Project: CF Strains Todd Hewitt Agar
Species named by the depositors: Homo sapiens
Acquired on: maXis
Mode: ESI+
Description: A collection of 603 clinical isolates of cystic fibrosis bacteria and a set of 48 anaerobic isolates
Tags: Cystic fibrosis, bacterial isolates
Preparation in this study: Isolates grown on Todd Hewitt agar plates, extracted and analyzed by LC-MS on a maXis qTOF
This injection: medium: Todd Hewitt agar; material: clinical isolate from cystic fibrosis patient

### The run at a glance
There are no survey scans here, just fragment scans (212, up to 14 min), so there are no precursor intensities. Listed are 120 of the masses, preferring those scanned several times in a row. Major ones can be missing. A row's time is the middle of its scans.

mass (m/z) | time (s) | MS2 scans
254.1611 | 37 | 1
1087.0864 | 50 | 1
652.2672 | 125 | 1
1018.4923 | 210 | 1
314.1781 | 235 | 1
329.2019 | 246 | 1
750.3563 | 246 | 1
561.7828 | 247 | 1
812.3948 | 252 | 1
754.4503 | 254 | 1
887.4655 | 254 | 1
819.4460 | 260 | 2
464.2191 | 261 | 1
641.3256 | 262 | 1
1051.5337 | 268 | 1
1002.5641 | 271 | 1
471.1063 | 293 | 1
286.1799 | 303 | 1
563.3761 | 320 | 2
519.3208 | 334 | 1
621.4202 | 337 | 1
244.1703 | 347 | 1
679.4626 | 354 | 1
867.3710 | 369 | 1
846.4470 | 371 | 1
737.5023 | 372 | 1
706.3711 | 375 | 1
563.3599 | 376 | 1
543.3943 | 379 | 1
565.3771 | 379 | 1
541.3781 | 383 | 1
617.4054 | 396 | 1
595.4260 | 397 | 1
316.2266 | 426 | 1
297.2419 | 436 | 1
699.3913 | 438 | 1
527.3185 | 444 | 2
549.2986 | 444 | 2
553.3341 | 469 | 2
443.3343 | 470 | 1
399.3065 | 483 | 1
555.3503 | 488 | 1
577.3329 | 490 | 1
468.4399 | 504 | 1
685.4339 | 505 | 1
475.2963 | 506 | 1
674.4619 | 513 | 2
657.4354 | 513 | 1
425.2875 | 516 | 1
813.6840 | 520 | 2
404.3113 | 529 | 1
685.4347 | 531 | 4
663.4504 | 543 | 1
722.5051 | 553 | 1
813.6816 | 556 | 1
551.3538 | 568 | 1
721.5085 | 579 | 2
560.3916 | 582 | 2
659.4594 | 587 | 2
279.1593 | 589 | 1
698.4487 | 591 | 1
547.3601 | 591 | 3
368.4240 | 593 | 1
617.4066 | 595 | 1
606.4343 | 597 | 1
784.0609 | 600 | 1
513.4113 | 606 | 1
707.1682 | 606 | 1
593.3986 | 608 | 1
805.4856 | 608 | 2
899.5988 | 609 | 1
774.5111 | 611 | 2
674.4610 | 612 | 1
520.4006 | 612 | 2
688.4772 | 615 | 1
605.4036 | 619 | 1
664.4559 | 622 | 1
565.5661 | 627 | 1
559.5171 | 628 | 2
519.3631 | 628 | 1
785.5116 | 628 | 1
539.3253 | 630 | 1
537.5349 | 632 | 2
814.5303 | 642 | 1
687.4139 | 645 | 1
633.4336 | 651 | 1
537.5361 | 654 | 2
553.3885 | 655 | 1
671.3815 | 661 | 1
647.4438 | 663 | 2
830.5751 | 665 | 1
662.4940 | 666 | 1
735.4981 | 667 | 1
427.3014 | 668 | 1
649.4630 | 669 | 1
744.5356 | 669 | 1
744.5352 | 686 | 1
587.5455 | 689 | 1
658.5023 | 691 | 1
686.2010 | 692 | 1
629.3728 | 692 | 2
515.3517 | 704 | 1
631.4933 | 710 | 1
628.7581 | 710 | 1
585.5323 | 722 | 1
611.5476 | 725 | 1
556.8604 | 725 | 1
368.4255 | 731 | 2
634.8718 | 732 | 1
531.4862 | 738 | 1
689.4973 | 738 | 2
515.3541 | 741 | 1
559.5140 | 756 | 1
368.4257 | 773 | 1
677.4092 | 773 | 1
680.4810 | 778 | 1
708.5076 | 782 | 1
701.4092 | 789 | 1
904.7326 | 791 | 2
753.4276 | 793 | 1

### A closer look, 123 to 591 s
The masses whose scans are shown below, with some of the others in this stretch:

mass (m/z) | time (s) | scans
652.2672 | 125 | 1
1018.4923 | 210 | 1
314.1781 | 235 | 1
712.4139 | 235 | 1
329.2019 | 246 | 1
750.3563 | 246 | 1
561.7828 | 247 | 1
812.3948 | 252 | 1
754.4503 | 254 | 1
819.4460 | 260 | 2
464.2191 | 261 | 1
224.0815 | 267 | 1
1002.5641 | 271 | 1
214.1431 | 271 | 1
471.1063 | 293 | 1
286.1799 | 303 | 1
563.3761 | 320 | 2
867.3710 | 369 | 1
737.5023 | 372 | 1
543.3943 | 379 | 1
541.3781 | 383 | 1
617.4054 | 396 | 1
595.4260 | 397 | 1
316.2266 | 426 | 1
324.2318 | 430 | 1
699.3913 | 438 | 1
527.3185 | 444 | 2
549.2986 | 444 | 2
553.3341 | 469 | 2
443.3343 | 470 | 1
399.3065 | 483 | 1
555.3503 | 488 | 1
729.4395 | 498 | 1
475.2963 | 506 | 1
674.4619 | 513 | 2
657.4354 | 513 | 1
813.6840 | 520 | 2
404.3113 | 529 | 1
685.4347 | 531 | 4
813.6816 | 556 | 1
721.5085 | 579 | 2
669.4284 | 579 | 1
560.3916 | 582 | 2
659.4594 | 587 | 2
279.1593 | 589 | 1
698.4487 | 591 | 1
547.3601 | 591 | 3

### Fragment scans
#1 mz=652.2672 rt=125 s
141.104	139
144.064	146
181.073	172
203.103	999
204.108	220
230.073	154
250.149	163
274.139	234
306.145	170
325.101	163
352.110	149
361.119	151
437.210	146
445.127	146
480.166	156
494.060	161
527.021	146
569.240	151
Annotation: No confident match or formula.

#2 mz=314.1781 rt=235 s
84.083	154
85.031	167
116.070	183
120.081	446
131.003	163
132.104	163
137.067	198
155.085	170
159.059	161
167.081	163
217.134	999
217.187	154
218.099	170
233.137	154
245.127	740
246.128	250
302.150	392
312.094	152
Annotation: Fragments with one fitting formula: 120.081 C8H10N+, 116.070 C5H10NO2+.

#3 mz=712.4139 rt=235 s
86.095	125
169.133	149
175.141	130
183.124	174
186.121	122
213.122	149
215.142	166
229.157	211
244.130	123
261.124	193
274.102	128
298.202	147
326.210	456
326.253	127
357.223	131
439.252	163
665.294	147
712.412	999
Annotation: Fragments with one fitting formula: 86.095 C5H12N+.

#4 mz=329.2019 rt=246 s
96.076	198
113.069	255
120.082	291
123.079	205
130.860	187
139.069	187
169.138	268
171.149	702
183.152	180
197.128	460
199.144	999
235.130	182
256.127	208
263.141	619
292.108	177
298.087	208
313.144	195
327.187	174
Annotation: Unassigned.

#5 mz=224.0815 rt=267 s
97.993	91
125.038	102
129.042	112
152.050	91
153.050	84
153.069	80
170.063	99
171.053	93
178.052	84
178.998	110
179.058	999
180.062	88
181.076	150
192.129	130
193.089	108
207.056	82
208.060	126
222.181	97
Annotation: Losses from the precursor: HNCO to 181.076, CH3NO to 179.058. Tentatively phenazine-1-carboxamide, NC(=O)c1cccc2nc3ccccc3nc12 or a related isomer (C13H9N3O, [M+H]+). Likely class: Diazanaphthalenes.
Possible structures for C13H9N3O [M+H]+ (probability): phenazine-1-carboxamide, NC(=O)c1cccc2nc3ccccc3nc12 0.43; something else 0.57

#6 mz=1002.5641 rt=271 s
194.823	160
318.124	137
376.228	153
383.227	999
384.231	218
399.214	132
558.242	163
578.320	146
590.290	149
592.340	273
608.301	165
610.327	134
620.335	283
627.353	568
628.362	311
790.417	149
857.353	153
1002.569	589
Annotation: Fragments: 628.362 C32H54NO11+, 627.353 C29H55O14+, 383.227 C17H35O9+. Ion formula probably C50H84NO19+.

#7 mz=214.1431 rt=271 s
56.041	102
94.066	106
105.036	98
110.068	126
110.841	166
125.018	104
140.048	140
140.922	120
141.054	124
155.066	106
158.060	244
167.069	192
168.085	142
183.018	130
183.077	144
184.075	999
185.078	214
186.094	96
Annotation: Fragments with one fitting formula: 94.066 C6H8N+.

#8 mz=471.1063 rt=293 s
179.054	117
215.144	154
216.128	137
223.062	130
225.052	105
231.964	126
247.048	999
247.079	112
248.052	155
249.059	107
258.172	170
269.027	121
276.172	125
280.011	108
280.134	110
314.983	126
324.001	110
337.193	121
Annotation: Ion formula probably C26H16N4NaO4+. Another ion of the same compound would help confirm this.

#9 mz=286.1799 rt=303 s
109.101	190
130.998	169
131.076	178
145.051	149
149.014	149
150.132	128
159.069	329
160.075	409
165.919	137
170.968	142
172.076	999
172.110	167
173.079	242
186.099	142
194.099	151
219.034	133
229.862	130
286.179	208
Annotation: Likely formula C18H23NO2 ([M+H]+, ion C18H24NO2+).

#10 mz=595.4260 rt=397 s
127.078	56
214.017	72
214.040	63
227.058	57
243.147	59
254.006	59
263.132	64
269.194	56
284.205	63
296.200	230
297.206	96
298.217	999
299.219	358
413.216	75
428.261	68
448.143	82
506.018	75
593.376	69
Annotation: Ion formula probably C40H55N2O2+.

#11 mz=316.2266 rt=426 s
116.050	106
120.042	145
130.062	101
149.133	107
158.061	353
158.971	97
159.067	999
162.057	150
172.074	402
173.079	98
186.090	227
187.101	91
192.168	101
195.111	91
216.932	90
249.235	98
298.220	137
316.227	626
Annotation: Fragment formulas: 186.090 C12H12NO+, 172.074 C11H10NO+, 149.133 C11H17+, 116.050 C8H6N+. Likely formula C20H29NO2 ([M+H]+, ion C20H30NO2+).

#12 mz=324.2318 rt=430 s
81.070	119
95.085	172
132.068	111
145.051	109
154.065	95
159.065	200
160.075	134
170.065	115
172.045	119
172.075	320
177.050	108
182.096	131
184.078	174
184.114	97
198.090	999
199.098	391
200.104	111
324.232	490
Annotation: The ion is C22H30NO+. Likely class: Quinolines and derivatives.

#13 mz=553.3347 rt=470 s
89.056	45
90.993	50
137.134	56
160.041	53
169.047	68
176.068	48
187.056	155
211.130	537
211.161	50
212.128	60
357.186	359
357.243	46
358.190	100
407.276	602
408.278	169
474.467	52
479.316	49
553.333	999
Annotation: Likely formula C28H50O9 ([M+Na]+, ion C28H50NaO9+). Likely class: Fatty Acyls.
Possible structures for C28H50O9 [M+Na]+ (probability): CCCCCCC=CCC(CC(=O)OC(CCCCCCC)CC(=O)O)OC1OC(C)C(O)C(O)C1O 0.12; CCCCCCCC=CC(CC(=O)O)OC(=O)CC(CCCCCCC)OC1OC(C)C(O)C(O)C1O (in silico) 0.11; something else 0.77

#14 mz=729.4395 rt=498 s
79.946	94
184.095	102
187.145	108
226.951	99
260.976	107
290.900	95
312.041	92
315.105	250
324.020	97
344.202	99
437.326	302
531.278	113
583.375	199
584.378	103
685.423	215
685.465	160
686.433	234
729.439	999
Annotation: Ion formula probably C36H66NaO13+. A better scan would help confirm this.

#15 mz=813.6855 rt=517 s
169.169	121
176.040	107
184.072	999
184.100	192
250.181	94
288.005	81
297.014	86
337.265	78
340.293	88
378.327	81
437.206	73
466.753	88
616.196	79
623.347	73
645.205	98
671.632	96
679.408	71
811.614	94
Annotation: Lipid: SM 42:2;O2 (C47H93N2O6P, [M+H]+).

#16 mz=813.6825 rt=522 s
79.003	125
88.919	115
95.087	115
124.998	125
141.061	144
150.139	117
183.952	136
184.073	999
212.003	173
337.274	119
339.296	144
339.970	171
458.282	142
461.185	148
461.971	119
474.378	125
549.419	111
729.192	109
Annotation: sphingomyelin; SM 42:2;O2; C47H93N2O6P; [M+H]+. Only the total of carbons and double bonds is known.

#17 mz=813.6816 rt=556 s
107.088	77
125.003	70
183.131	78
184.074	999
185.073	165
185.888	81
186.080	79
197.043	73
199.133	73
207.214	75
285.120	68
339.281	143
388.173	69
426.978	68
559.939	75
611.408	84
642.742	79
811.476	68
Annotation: sphingomyelin; SM 42:2;O2; C47H93N2O6P; [M+H]+. Only the total of carbons and double bonds is known.

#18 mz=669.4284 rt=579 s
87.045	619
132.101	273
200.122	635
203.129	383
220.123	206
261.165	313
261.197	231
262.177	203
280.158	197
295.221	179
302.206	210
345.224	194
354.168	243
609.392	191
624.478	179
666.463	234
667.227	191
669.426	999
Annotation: Fragments with one fitting formula: 87.045 C4H7O2+.

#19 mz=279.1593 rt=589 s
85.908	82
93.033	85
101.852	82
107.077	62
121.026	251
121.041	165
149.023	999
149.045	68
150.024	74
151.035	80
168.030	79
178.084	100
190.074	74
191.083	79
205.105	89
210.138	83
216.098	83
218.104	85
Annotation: Likely formula C16H22O4 ([M+H]+, ion C16H23O4+). Likely class: Benzene and substituted derivatives.
Possible structures for C16H22O4 [M+H]+ (probability): Octyl hydrogen phthalate, CCCCCCCCOC(=O)c1ccccc1C(=O)O 0.20; 2-(2-methylheptoxycarbonyl)benzoic acid, CCCCCC(C)COC(=O)c1ccccc1C(=O)O 0.04; Dibutyl phthalate, CCCCOC(=O)c1ccccc1C(=O)OCCCC 0.04; 2-(2,3-dimethylhexoxycarbonyl)benzoic acid, CCCC(C)C(C)COC(=O)c1ccccc1C(=O)O 0.03; something else 0.69

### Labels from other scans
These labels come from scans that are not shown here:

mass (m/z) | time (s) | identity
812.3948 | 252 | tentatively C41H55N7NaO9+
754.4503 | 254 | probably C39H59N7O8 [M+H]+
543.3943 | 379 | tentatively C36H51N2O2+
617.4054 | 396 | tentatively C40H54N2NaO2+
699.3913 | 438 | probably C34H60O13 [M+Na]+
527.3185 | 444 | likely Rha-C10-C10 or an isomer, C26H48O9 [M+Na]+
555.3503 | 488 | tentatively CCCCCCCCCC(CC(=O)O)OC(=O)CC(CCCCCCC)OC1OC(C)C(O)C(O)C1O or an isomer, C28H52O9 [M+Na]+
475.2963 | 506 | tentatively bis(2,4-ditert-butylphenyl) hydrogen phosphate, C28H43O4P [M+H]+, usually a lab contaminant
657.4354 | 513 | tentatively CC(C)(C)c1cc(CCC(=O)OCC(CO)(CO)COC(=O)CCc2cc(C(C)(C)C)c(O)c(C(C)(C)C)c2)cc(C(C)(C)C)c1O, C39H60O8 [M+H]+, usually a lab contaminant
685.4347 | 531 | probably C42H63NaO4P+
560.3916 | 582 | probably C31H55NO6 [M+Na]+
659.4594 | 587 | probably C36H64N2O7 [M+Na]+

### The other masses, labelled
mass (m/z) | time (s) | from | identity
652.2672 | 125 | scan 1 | unknown
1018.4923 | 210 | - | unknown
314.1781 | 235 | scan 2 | unknown
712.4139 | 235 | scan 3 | unknown
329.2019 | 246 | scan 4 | unknown
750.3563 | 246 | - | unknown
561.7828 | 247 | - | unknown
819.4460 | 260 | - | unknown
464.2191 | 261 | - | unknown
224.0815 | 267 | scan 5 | tentatively phenazine-1-carboxamide or an isomer, C13H9N3O [M+H]+
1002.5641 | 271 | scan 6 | tentatively C50H84NO19+
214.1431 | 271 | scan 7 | unknown
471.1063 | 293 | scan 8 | tentatively C26H16N4NaO4+
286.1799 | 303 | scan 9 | probably C18H23NO2 [M+H]+
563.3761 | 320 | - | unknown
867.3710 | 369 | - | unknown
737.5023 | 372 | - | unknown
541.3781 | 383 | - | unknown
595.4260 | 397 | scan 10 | tentatively C40H55N2O2+
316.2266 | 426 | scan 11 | probably C20H29NO2 [M+H]+
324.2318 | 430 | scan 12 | C22H30NO+
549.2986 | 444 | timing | probably [M+2Na-H]+ of the molecule that gives 527.3185 (likely Rha-C10-C10 or an isomer)
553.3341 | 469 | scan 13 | probably C28H50O9 [M+Na]+
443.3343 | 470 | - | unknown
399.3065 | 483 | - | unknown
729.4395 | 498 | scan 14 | tentatively C36H66NaO13+
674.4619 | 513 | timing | probably [M+NH4]+ of the molecule that gives 657.4354 (C39H60O8), usually a lab contaminant
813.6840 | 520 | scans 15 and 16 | SM 42:2;O2, C47H93N2O6P [M+H]+
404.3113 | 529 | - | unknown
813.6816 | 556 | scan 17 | SM 42:2;O2, C47H93N2O6P [M+H]+
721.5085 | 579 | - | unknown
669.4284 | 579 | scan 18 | unknown
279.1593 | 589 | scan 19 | probably C16H22O4 [M+H]+
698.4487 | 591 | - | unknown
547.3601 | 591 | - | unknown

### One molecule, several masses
- At 444 s, 2 masses probably come from one molecule, likely Rha-C10-C10 or an isomer (C26H48O9): 527.3185 [M+Na]+ and 549.2986 [M+2Na-H]+.
- At 513 s, 2 masses probably come from one molecule, tentatively CC(C)(C)c1cc(CCC(=O)OCC(CO)(CO)COC(=O)CCc2cc(C(C)(C)C)c(O)c(C(C)(C)C)c2)cc(C(C)(C)C)c1O (C39H60O8), usually a lab contaminant: 657.4354 [M+H]+ and 674.4619 [M+NH4]+.